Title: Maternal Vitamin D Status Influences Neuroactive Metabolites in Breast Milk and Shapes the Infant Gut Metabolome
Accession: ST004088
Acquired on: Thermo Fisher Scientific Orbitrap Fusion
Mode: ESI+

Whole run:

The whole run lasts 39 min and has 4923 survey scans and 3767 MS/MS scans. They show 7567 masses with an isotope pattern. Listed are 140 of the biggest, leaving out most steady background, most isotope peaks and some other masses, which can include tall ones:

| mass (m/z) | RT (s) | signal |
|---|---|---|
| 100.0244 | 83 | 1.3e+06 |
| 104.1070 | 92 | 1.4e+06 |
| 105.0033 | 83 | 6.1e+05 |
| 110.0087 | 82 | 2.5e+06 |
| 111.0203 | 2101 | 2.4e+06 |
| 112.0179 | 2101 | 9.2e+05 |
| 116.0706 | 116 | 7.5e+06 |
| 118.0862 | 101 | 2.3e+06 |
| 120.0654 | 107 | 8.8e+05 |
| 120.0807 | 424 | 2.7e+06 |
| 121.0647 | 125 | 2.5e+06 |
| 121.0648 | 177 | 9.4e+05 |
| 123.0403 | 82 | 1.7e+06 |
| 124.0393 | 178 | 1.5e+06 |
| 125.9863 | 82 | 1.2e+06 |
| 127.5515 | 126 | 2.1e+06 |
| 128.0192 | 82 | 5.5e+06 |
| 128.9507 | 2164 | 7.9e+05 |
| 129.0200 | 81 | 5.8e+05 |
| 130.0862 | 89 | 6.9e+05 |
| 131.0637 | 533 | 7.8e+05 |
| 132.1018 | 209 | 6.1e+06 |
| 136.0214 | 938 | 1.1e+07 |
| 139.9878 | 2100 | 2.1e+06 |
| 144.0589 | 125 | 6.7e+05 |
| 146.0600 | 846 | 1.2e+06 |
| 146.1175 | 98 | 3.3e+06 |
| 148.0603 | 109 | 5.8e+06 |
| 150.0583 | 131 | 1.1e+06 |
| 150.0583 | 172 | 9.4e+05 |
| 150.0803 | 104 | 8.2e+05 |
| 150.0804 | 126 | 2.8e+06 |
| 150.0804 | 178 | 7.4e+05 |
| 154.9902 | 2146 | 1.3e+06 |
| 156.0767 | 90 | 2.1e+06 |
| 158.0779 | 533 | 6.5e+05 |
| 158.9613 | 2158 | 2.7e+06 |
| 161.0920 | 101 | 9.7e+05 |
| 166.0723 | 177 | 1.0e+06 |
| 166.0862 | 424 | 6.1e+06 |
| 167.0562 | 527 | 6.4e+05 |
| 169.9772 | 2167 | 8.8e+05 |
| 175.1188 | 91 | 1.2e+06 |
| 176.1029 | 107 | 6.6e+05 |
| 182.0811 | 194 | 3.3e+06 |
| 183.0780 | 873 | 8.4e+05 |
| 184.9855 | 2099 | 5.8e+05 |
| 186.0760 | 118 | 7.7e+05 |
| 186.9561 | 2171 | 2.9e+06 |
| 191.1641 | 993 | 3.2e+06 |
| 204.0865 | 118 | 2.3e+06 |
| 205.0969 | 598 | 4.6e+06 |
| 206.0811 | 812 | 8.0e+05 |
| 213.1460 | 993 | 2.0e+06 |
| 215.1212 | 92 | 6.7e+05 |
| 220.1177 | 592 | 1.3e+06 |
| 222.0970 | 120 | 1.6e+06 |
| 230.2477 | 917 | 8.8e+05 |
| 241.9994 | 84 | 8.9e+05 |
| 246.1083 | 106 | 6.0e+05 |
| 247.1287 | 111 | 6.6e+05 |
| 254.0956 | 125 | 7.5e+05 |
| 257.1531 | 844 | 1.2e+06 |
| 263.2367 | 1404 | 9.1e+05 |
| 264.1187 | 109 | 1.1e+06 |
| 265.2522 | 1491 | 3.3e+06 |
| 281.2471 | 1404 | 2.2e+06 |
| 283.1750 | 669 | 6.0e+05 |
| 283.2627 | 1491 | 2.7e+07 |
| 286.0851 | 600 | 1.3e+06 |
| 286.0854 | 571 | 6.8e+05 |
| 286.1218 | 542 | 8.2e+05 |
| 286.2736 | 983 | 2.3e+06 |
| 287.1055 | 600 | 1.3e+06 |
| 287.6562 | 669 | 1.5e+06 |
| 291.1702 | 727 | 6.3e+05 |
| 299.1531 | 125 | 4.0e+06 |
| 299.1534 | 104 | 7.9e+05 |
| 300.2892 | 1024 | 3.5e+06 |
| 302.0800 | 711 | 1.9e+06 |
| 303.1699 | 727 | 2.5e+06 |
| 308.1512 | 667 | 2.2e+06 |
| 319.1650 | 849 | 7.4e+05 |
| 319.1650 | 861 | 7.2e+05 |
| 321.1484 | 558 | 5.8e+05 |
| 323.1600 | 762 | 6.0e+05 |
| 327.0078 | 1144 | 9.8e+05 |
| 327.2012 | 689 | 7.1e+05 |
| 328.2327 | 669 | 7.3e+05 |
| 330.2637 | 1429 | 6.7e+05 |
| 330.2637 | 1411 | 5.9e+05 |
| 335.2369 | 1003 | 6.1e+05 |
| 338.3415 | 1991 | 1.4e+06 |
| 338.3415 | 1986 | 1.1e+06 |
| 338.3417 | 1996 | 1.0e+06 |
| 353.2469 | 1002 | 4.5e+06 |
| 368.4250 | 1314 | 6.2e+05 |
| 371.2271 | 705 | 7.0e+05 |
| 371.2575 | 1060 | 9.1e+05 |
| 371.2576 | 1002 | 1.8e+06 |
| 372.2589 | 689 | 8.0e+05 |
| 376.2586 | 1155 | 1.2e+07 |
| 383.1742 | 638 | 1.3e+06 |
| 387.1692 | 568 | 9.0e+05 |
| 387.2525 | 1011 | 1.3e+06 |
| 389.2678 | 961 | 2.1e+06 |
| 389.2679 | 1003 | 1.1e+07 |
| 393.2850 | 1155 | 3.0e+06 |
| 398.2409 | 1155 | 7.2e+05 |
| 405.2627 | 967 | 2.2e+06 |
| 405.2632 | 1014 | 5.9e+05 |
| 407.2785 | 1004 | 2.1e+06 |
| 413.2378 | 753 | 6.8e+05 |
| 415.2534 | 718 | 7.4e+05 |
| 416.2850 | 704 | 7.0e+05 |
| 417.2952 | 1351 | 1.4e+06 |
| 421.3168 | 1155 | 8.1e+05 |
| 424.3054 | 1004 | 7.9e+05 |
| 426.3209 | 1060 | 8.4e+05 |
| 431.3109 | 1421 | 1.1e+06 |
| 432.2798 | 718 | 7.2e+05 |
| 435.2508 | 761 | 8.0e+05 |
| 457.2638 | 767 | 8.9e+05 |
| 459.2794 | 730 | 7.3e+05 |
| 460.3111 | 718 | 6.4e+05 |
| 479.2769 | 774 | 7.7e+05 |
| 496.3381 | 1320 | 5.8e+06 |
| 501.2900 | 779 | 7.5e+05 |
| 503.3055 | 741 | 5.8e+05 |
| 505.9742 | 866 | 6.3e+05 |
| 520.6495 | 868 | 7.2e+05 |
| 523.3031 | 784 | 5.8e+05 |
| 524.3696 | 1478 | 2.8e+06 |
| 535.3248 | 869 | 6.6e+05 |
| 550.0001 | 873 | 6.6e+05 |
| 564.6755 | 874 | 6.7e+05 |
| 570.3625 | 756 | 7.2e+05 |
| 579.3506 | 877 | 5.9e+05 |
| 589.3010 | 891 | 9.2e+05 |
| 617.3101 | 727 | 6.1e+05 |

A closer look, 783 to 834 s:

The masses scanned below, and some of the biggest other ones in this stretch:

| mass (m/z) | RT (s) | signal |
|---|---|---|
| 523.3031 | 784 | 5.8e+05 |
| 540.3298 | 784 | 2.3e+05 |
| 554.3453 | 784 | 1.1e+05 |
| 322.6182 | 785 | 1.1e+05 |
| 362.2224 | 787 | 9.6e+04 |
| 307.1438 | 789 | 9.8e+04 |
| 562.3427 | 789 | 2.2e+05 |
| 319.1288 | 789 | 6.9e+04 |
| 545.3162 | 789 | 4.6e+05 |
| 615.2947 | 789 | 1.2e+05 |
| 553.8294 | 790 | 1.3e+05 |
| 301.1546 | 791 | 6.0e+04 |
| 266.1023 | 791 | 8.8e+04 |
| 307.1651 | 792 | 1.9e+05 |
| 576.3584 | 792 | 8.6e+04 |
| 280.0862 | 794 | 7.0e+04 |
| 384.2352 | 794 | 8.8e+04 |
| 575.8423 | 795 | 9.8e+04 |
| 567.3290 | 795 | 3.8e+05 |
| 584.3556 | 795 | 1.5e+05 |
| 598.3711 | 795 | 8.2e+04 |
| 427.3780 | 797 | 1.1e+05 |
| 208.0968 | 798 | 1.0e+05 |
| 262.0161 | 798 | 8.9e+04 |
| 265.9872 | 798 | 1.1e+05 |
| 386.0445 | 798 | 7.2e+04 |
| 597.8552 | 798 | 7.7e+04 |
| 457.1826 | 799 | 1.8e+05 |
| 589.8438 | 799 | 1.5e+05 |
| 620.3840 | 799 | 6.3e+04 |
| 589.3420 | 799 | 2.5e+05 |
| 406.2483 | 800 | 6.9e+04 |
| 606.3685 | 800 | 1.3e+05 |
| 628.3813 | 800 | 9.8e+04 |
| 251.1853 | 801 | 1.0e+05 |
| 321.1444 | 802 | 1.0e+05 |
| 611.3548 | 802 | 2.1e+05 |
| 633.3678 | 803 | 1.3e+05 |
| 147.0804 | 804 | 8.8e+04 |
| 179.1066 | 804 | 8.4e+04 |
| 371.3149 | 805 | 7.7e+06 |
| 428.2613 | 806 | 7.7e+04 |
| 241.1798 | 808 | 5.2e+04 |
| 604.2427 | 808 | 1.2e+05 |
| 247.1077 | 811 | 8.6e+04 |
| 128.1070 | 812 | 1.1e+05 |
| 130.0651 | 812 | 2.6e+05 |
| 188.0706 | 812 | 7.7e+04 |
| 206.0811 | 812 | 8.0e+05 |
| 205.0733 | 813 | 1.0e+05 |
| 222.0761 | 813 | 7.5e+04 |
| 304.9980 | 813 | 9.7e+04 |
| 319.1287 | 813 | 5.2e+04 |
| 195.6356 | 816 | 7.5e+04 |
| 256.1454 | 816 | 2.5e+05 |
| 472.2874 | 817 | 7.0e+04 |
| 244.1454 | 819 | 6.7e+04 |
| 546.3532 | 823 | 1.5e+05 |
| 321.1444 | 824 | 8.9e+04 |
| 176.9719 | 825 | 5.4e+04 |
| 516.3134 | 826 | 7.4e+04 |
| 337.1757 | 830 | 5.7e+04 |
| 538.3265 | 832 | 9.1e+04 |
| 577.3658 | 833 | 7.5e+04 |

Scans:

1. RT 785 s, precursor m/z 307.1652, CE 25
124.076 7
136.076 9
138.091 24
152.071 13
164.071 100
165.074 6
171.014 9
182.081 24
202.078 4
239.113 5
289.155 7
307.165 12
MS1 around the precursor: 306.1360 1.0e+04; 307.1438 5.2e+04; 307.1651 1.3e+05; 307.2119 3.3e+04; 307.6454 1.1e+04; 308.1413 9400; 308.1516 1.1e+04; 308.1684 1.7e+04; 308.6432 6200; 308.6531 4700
Ion formula C16H23N2O4+; adduct and structure open. Estimated probability 0.99.
Annotated peaks:
  124.076 = C7H10NO+
  136.076 = C8H10NO+
  138.091 = C8H12NO+
  152.071 = C8H10NO2+
  164.071 = C9H10NO2+
  182.081 = C9H12NO3+
  289.155 = C16H21N2O3+ (loss of H2O)
  307.165 = precursor

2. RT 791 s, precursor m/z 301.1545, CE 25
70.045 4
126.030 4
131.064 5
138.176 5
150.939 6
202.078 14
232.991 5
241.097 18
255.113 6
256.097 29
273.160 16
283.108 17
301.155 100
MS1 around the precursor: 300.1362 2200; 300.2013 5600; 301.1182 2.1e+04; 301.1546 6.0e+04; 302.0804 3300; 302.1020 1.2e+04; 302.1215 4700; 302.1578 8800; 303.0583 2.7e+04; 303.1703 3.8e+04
Tentative composition C17H21N2O3+. Estimated probability 0.55.
Annotated peaks:
  241.097 = C14H13N2O2+ (loss of C3H8O)
  255.113 = C15H15N2O2+ (loss of C2H6O)
  256.097 = C15H14NO3+ (loss of C2H7N)
  273.160 = C16H21N2O2+ (loss of CO)
  301.155 = precursor

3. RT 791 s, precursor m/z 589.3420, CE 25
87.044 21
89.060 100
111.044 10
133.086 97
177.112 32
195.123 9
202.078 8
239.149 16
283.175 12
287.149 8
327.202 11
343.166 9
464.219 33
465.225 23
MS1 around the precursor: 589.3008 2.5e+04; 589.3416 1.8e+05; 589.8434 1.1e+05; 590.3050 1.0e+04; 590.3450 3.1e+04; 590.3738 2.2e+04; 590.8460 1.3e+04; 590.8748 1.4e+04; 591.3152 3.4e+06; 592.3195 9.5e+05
Reads as multiply charged ion. Another ion of the same compound would help confirm this. Estimated probability 0.90.

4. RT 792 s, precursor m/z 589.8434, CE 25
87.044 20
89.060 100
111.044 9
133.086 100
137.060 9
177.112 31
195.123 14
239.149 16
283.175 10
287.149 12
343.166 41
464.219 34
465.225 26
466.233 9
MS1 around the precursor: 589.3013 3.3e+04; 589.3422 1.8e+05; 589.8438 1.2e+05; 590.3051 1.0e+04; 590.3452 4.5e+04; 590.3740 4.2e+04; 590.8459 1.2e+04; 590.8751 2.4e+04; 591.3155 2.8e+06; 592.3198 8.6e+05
Small ions: 133.086 C6H13O3+, 111.044 C6H7O2+, 89.060 C4H9O2+, 87.044 C4H7O2+. Often a marker: 133.086 (polyethylene glycol unit), 89.060 (polyethylene glycol unit); isomers are possible. The spectrum may be mixed.

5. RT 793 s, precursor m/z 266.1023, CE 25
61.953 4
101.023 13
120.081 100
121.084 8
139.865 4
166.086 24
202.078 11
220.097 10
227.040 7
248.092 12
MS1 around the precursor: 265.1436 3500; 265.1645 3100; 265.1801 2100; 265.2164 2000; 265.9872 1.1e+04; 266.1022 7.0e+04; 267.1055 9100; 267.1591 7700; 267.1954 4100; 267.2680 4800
Tentatively N-succinyl-phenylalanine, O=C(O)CCC(=O)NC(Cc1ccccc1)C(=O)O (C13H15NO5, [M+H]+). Estimated probability 0.61. Likely class: Carboxylic acids and derivatives.
Chance of each structure for C13H15NO5 [M+H]+:
  N-succinyl-phenylalanine, O=C(O)CCC(=O)NC(Cc1ccccc1)C(=O)O, p=0.61
  other, p=0.39
Annotated peaks:
  101.023 = C4H5O3+
  120.081 = C8H10N+
  166.086 = C9H12NO2+
  220.097 = C12H14NO3+ (loss of CH2O2)
  248.092 = C13H14NO4+ (loss of H2O)

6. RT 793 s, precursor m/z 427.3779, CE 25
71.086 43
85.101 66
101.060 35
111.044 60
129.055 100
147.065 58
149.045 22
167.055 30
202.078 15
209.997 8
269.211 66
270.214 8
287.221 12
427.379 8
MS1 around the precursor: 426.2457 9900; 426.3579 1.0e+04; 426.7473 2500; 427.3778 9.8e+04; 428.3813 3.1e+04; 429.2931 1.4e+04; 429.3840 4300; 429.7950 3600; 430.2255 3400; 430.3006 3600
Ion C26H51O4+, likely [M+H]+ of C26H50O4; structure open. Estimated probability 0.99.
Chance of each structure for C26H50O4 [M+H]+:
  bis(8-methylnonyl) hexanedioate, CC(C)CCCCCCCOC(=O)CCCCC(=O)OCCCCCCCC(C)C, p=0.21
  didecyl hexanedioate, CCCCCCCCCCOC(=O)CCCCC(=O)OCCCCCCCCCC, p=0.05
  CC(C)CCCC(C)CCOC(=O)CCCCC(=O)OCCC(C)CCCC(C)C (in silico), p=0.04
  bis(5-methyl-2-propan-2-ylhexyl) hexanedioate, CC(C)CCC(COC(=O)CCCCC(=O)OCC(CCC(C)C)C(C)C)C(C)C, p=0.04
  bis(2-ethyloctyl) hexanedioate, CCCCCCC(CC)COC(=O)CCCCC(=O)OCC(CC)CCCCCC, p=0.04
  other, p=0.62
Annotated peaks:
  71.086 = C5H11+
  85.101 = C6H13+
  101.060 = C5H9O2+
  111.044 = C6H7O2+
  129.055 = C6H9O3+
  147.065 = C6H11O4+
  269.211 = C16H29O3+
  287.221 = C16H31O4+
  427.379 = precursor

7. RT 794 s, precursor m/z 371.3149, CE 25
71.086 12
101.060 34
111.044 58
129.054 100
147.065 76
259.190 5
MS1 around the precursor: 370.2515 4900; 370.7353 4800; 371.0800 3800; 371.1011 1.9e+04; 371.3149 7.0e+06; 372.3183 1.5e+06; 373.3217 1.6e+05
C22H42O4, seen as [M+H]+. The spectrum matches Di(2-ethylhexyl) adipate, CCCCC(CC)COC(=O)CCCCC(=O)OCC(CC)CCCC (MSI level 2).
Annotated peaks:
  71.086 = C5H11+
  101.060 = C5H9O2+
  111.044 = C6H7O2+
  129.054 = C6H9O3+
  147.065 = C6H11O4+
  259.190 = C14H27O4+ from *OC(=O)CCCCC(=O)OCC(CC)CCCC

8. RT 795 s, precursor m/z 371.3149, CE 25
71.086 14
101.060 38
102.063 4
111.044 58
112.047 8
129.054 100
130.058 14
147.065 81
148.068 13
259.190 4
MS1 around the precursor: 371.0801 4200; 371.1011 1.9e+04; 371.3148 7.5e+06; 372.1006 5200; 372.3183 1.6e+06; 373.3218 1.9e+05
C22H42O4, [M+H]+: Di(2-ethylhexyl) adipate or an isomer (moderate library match). CCCCC(CC)COC(=O)CCCCC(=O)OCC(CC)CCCC.
Annotated peaks:
  71.086 = C5H11+
  101.060 = C5H9O2+
  111.044 = C6H7O2+
  129.054 = C6H9O3+
  147.065 = C6H11O4+
  259.190 = C14H27O4+

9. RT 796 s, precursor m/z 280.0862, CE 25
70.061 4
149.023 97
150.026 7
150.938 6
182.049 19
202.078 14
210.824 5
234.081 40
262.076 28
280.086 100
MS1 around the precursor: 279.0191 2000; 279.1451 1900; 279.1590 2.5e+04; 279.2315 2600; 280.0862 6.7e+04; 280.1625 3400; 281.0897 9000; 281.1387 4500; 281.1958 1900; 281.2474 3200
Losses from the precursor: H2O to 262.076, CH2O2 to 234.081.

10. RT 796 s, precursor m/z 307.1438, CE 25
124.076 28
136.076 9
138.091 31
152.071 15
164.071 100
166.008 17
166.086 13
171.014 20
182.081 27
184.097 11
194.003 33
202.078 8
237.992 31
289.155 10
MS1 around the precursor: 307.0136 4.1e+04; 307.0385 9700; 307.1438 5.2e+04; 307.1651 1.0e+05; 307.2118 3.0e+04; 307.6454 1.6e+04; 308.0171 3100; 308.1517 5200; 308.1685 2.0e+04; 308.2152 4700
Tentative composition C19H19N2O2+. Estimated probability 0.56. The spectrum may be mixed.
Annotated peaks:
  124.076 = C7H10NO+
  136.076 = C8H10NO+
  138.091 = C8H12NO+
  152.071 = C8H10NO2+
  164.071 = C9H10NO2+
  166.086 = C9H12NO2+

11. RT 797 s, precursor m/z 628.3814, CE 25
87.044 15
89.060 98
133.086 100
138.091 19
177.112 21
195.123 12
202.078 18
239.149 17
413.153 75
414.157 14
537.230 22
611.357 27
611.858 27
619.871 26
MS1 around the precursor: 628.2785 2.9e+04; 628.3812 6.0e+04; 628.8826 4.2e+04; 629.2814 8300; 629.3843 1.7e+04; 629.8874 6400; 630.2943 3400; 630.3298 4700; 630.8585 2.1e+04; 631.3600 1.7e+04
Small ions: 138.091 C8H12NO+, 133.086 C6H13O3+, 89.060 C4H9O2+, 87.044 C4H7O2+. Often a marker: 133.086 (polyethylene glycol unit), 89.060 (polyethylene glycol unit); isomers are possible. The spectrum may be mixed.

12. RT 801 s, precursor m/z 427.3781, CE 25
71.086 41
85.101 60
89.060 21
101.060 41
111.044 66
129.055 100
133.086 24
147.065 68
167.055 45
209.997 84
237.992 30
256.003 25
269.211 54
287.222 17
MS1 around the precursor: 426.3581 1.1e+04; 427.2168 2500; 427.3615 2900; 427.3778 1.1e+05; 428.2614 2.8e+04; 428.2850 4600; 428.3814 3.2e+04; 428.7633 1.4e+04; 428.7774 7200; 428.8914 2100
Ion C26H51O4+, likely [M+H]+ of C26H50O4; structure open. Estimated probability 0.95.
Chance of each structure for C26H50O4 [M+H]+:
  bis(8-methylnonyl) hexanedioate, CC(C)CCCCCCCOC(=O)CCCCC(=O)OCCCCCCCC(C)C, p=0.20
  didecyl hexanedioate, CCCCCCCCCCOC(=O)CCCCC(=O)OCCCCCCCCCC, p=0.05
  CC(C)CCCC(C)CCOC(=O)CCCCC(=O)OCCC(C)CCCC(C)C (in silico), p=0.04
  bis(5-methyl-2-propan-2-ylhexyl) hexanedioate, CC(C)CCC(COC(=O)CCCCC(=O)OCC(CCC(C)C)C(C)C)C(C)C, p=0.04
  bis(2-ethyloctyl) hexanedioate, CCCCCCC(CC)COC(=O)CCCCC(=O)OCC(CC)CCCCCC, p=0.04
  other, p=0.63
Annotated peaks:
  71.086 = C5H11+
  85.101 = C6H13+
  101.060 = C5H9O2+
  111.044 = C6H7O2+
  129.055 = C6H9O3+
  147.065 = C6H11O4+
  269.211 = C16H29O3+
  287.222 = C16H31O4+

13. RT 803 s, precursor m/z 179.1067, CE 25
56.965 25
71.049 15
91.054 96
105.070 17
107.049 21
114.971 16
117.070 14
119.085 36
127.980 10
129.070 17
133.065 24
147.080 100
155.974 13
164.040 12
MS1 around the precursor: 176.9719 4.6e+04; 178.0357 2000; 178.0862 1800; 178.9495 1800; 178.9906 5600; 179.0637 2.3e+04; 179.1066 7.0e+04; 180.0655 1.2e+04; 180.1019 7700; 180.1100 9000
Ion formula C11H15O2+; adduct and structure open. Estimated probability 1.00.
Annotated peaks:
  71.049 = C4H7O+
  91.054 = C7H7+ (loss of C4H8O2)
  105.070 = C8H9+ (loss of C3H6O2)
  107.049 = C7H7O+ (loss of C4H8O)
  117.070 = C9H9+ (loss of C2H6O2)
  119.085 = C9H11+ (loss of C2H4O2)
  129.070 = C10H9+
  133.065 = C9H9O+ (loss of C2H6O)
  147.080 = C10H11O+ (loss of CH4O)

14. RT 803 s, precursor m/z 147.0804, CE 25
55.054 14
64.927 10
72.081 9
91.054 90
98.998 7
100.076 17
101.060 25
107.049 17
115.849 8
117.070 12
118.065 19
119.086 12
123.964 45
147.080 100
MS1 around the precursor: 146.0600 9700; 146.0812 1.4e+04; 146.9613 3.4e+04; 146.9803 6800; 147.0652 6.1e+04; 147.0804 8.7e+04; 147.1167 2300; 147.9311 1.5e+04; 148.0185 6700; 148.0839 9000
Ion formula C10H11O+; adduct and structure open. Estimated probability 0.96.
Annotated peaks:
  55.054 = C4H7+ (loss of C6H4O)
  91.054 = C7H7+ (loss of C3H4O)
  107.049 = C7H7O+ (loss of C3H4)
  117.070 = C9H9+ (loss of CH2O)
  119.086 = C9H11+ (loss of CO)
  147.080 = precursor

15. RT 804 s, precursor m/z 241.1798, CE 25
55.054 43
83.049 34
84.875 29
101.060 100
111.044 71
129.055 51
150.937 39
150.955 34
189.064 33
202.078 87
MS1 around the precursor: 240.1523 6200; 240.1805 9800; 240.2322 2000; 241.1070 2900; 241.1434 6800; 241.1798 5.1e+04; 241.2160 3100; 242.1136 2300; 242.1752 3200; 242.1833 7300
Ion formula C14H25O3+; adduct and structure open. Estimated probability 0.99.
Annotated peaks:
  55.054 = C4H7+
  83.049 = C5H7O+
  101.060 = C5H9O2+
  111.044 = C6H7O2+
  129.055 = C6H9O3+

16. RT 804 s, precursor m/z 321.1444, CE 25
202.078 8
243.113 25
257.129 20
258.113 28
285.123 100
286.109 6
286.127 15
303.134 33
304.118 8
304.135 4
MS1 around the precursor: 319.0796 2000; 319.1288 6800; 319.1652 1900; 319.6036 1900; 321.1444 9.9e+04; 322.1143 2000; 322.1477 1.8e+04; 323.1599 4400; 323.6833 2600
Ion C16H21N2O5+, likely [M+H]+ of C16H20N2O5; structure open. Estimated probability 0.89.
Annotated peaks:
  243.113 = C14H15N2O2+ (loss of C2H6O3)
  257.129 = C15H17N2O2+ (loss of CH2O2 + H2O)
  258.113 = C15H16NO3+ (loss of CH5NO2)
  285.123 = C16H17N2O3+ (loss of 2 H2O)
  303.134 = C16H19N2O4+ (loss of H2O)
  304.118 = C16H18NO5+ (loss of NH3)

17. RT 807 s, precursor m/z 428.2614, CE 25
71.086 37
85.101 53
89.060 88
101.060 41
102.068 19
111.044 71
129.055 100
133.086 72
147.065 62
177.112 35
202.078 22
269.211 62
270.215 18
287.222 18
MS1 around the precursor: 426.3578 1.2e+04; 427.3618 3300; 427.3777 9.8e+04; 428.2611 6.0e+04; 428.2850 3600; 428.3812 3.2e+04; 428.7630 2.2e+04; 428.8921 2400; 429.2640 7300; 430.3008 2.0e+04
Small ions: 147.065 C6H11O4+, 133.086 C6H13O3+, 129.055 C6H9O3+, 111.044 C6H7O2+, 101.060 C5H9O2+, 89.060 C4H9O2+, 85.101 C6H13+, 71.086 C5H11+. Often a marker: 133.086 (polyethylene glycol unit), 89.060 (polyethylene glycol unit); isomers are possible. Formula candidates: C20H39NNaO7+, score 0.15.

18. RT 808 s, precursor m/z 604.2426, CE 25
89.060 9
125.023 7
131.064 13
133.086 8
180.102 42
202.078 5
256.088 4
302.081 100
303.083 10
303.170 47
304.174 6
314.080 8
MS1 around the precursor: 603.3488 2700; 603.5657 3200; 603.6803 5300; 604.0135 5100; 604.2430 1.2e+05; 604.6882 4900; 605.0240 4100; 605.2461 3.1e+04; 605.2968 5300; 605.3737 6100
Small ions: 133.086 C6H13O3+, 125.023 C6H5O3+, 89.060 C4H9O2+. Formula candidates: C31H37F3N3O4S+, score 0.32.

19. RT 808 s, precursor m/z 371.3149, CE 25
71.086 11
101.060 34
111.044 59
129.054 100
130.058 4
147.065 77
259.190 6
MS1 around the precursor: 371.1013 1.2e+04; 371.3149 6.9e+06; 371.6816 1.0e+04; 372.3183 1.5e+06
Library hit: Di(2-ethylhexyl) adipate; C22H42O4; [M+H]+; CCCCC(CC)COC(=O)CCCCC(=O)OCC(CC)CCCC.
Annotated peaks:
  71.086 = C5H11+
  101.060 = C5H9O2+
  111.044 = C6H7O2+
  129.054 = C6H9O3+
  147.065 = C6H11O4+
  259.190 = C14H27O4+ from *OC(=O)CCCCC(=O)OCC(CC)CCCC

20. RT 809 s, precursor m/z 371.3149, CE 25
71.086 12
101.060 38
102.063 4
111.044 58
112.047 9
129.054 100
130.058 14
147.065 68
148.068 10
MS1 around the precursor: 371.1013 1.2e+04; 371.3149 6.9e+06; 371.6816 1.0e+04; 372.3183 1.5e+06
Level 2: Di(2-ethylhexyl) adipate | C22H42O4 | [M+H]+ | CCCCC(CC)COC(=O)CCCCC(=O)OCC(CC)CCCC.
Annotated peaks:
  71.086 = C5H11+
  101.060 = C5H9O2+
  111.044 = C6H7O2+
  129.054 = C6H9O3+
  147.065 = C6H11O4+

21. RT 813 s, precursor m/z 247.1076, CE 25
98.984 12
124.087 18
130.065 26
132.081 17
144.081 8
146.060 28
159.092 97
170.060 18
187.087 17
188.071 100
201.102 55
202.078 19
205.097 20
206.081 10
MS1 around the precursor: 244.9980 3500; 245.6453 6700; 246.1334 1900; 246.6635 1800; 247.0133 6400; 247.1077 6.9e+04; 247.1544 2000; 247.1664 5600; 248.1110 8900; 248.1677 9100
[M+H]+ of N-Acetyltryptophan (C13H14N2O3); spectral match. CC(O)=NC(Cc1c[nH]c2ccccc12)C(=O)O.
Annotated peaks:
  130.065 = C9H8N+ indolylmethyl (quinolinium)
  132.081 = C9H10N+ from *Cc1c[nH]c2ccccc12
  144.081 = C10H10N+
  146.060 = C9H8NO+
  159.092 = C10H11N2+ tryptophan immonium
  170.060 = C11H8NO+ (loss of C2H7NO2)
  187.087 = C11H11N2O+ (loss of C2H4O2)
  188.071 = C11H10NO2+ from *C(Cc1c[nH]c2ccccc12)C(=O)O
  201.102 = C12H13N2O+ (loss of CH2O2)
  205.097 = C11H13N2O2+ (loss of C2H2O)

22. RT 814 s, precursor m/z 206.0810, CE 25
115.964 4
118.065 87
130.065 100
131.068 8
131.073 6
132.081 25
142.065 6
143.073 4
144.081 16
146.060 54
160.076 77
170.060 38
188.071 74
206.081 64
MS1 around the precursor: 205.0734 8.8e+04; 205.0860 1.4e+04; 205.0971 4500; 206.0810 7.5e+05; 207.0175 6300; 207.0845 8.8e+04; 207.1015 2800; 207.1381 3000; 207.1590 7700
Indolelactic acid, C11H11NO3, [M+H]+, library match (level 2). SMILES O=C(O)C(O)Cc1c[nH]c2ccccc12 Regioisomers cannot be ruled out by MS2.
Annotated peaks:
  118.065 = C8H8N+ from *c1c[nH]c2ccccc12
  130.065 = C9H8N+ indolylmethyl (quinolinium)
  132.081 = C9H10N+ from *Cc1c[nH]c2ccccc12
  142.065 = C10H8N+ (loss of CH2O2 + H2O)
  144.081 = C10H10N+ (loss of CH2O3)
  146.060 = C9H8NO+ (loss of C2H4O2)
  160.076 = C10H10NO+ (loss of CH2O2)
  170.060 = C11H8NO+ (loss of 2 H2O)
  188.071 = C11H10NO2+ (loss of H2O)
  206.081 = precursor

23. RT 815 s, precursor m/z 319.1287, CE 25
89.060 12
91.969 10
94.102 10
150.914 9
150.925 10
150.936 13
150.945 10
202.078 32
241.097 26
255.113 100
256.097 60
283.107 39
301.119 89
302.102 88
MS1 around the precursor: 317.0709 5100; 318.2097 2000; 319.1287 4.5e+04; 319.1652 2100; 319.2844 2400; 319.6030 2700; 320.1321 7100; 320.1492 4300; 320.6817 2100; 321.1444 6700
Ion formula C16H19N2O5+; adduct and structure open. Estimated probability 1.00.
Annotated peaks:
  89.060 = C4H9O2+
  241.097 = C14H13N2O2+ (loss of C2H6O3)
  255.113 = C15H15N2O2+ (loss of CH2O2 + H2O)
  256.097 = C15H14NO3+ (loss of CH5NO2)
  283.107 = C16H15N2O3+ (loss of 2 H2O)
  301.119 = C16H17N2O4+ (loss of H2O)
  302.102 = C16H16NO5+ (loss of NH3)

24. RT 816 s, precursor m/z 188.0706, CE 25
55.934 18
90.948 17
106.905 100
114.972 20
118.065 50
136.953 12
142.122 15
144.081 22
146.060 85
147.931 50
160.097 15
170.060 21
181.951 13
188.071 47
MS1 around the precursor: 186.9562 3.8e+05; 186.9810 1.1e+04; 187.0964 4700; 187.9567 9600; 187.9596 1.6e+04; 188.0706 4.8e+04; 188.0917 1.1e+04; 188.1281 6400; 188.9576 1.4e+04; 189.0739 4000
Comes out with scan 21, which has this ion among its fragments, so it may be a piece broken off in the ion source. Without that clue: Ion formula C11H10NO2+; adduct and structure open. Some main peaks are unassigned, so the spectrum may be mixed.

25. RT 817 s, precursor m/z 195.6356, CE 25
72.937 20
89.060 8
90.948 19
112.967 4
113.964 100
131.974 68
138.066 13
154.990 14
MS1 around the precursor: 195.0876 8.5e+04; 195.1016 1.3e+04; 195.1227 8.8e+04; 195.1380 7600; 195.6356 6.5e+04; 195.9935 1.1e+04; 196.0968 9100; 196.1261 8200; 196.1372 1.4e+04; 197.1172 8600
No annotation. The spectrum may be mixed.

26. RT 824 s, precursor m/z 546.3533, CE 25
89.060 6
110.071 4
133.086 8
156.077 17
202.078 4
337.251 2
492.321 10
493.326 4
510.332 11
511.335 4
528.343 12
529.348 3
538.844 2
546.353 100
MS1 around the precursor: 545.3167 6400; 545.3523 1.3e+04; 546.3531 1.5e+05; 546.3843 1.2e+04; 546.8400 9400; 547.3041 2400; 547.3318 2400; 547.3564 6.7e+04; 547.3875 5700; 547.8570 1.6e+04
Tentative: His-CA (C30H47N3O6, [M+H]+), O=C(O)C(Cc1c[nH]cn1)NC(=O)CCC(C)C1CCC2C3C(O)CC4CC(O)CCC4(C)C3CC(O)C12C, or a close isomer. Alternative with the same formula: His-bMCA (CC(CCC(=O)NC(Cc1c[nH]cn1)C(=O)O)C1CCC2C3C(O)C(O)C4CC(O)CCC4(C)C3CCC12C).
Annotated peaks:
  110.071 = C5H8N3+
  156.077 = C6H10N3O2+
  492.321 = C30H42N3O3+ (loss of 3 H2O)
  510.332 = C30H44N3O4+ (loss of 2 H2O)
  528.343 = C30H46N3O5+ (loss of H2O)
  546.353 = precursor

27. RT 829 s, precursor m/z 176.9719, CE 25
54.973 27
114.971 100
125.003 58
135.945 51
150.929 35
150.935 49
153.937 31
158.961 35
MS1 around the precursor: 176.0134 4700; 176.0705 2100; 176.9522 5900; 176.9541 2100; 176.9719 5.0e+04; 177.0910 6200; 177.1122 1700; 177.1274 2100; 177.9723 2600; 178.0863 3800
Reads as inorganic or metal-containing ion. Estimated probability 0.65.

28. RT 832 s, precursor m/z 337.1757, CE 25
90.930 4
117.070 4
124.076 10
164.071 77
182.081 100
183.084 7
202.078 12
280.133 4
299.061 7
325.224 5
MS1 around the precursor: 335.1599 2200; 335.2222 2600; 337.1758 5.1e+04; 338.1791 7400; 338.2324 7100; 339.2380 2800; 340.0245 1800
Formula candidates: C17H25N2O5+, score 0.74. Top candidate: [M+H]+ of C17H24N2O5. If C17H25N2O5+: assigned ions: 182.081 C9H12NO3+, 164.071 C9H10NO2+, 124.076 C7H10NO+, 117.070 C9H9+.

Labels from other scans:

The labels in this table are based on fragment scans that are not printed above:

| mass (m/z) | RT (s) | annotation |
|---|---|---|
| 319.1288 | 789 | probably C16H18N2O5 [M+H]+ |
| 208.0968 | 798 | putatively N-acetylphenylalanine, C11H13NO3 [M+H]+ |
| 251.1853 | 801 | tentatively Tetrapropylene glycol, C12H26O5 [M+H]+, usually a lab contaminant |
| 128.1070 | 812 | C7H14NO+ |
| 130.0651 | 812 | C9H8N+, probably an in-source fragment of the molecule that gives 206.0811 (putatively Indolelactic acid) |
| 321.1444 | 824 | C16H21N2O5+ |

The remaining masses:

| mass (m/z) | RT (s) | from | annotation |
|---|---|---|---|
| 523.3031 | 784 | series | probably a PEG-type polymer or detergent, one of a series 44.026 Da apart in neutral mass |
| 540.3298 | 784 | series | probably a PEG-type polymer or detergent, one of a series 44.026 Da apart in neutral mass |
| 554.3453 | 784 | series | probably a PEG-type polymer or detergent, one of a series 44.026 Da apart in neutral mass |
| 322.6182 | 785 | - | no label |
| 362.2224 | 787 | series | probably a PEG-type polymer or detergent, one of a series 44.026 Da apart in neutral mass |
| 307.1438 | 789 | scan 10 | tentatively C19H19N2O2+ (the spectrum may be mixed) |
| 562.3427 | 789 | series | probably a PEG-type polymer or detergent, one of a series 44.026 Da apart in neutral mass |
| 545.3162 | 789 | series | probably a PEG-type polymer or detergent, one of a series 44.026 Da apart in neutral mass |
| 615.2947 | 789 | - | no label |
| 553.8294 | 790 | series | probably a PEG-type polymer or detergent, one of a series 44.026 Da apart in neutral mass |
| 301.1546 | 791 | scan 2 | tentatively C17H21N2O3+ |
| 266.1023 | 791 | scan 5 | tentatively N-succinyl-phenylalanine, C13H15NO5 [M+H]+ |
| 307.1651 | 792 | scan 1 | C16H23N2O4+ |
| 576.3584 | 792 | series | probably a PEG-type polymer or detergent, one of a series 44.026 Da apart in neutral mass |
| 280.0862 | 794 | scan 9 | no label |
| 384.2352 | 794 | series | probably a PEG-type polymer or detergent, one of a series 44.026 Da apart in neutral mass |
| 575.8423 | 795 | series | probably a PEG-type polymer or detergent, one of a series 44.026 Da apart in neutral mass |
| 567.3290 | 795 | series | probably a PEG-type polymer or detergent, one of a series 44.026 Da apart in neutral mass |
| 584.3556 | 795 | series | probably a PEG-type polymer or detergent, one of a series 44.026 Da apart in neutral mass |
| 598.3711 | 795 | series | probably a PEG-type polymer or detergent, one of a series 44.026 Da apart in neutral mass |
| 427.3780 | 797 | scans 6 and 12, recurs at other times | probably C26H50O4 [M+H]+ (perhaps background, or a peak's tail) |
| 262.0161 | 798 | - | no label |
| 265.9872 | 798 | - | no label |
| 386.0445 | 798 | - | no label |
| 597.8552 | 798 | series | probably a PEG-type polymer or detergent, one of a series 44.026 Da apart in neutral mass |
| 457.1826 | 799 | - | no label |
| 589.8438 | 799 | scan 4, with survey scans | probably an isotope peak of 589.3420 |
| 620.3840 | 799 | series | probably a PEG-type polymer or detergent, one of a series 44.026 Da apart in neutral mass |
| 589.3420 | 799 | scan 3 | probably a multiply charged ion, in a PEG-type series, so probably a contaminant |
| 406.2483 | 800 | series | probably a PEG-type polymer or detergent, one of a series 44.026 Da apart in neutral mass |
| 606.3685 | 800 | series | probably a PEG-type polymer or detergent, one of a series 44.026 Da apart in neutral mass |
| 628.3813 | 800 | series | probably a PEG-type polymer or detergent, one of a series 44.026 Da apart in neutral mass |
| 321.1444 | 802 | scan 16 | probably C16H20N2O5 [M+H]+ |
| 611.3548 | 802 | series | probably a PEG-type polymer or detergent, one of a series 44.026 Da apart in neutral mass |
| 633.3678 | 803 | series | probably a PEG-type polymer or detergent, one of a series 44.026 Da apart in neutral mass |
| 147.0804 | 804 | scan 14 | C10H11O+ |
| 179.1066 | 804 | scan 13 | C11H15O2+ |
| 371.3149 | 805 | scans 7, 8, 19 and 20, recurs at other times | putatively Di(2-ethylhexyl) adipate, C22H42O4 [M+H]+, usually a lab contaminant (perhaps background, or a peak's tail) |
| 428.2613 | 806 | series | probably a PEG-type polymer or detergent, one of a series 44.026 Da apart in neutral mass |
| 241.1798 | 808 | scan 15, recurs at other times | C14H25O3+ (perhaps background, or a peak's tail) |
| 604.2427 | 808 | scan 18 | no label |
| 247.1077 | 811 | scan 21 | putatively N-Acetyltryptophan, C13H14N2O3 [M+H]+ |
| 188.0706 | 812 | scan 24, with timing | probably [M+H-H2O]+ of the molecule that gives 206.0811 (putatively Indolelactic acid) |
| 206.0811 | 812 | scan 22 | putatively Indolelactic acid, C11H11NO3 [M+H]+ |
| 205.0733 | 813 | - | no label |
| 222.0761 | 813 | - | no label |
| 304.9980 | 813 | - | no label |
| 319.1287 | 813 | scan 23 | C16H19N2O5+ |
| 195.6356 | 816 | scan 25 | no label |
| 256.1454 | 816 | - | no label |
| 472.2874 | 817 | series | probably a PEG-type polymer or detergent, one of a series 44.026 Da apart in neutral mass |
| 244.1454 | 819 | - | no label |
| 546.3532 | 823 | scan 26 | tentatively His-CA or an isomer, C30H47N3O6 [M+H]+ |
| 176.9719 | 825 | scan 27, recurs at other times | probably an inorganic or metal-containing ion (perhaps background, or a peak's tail) |
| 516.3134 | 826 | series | probably a PEG-type polymer or detergent, one of a series 44.026 Da apart in neutral mass |
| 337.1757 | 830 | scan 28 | no label |
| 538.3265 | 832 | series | probably a PEG-type polymer or detergent, one of a series 44.026 Da apart in neutral mass |
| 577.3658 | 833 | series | probably a PEG-type polymer or detergent, one of a series 44.026 Da apart in neutral mass |

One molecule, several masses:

- At 812 s, 3 masses probably come from one molecule, putatively Indolelactic acid (C11H11NO3): 206.0811 [M+H]+, 188.0706 [M+H-H2O]+ and 130.0651 fragment.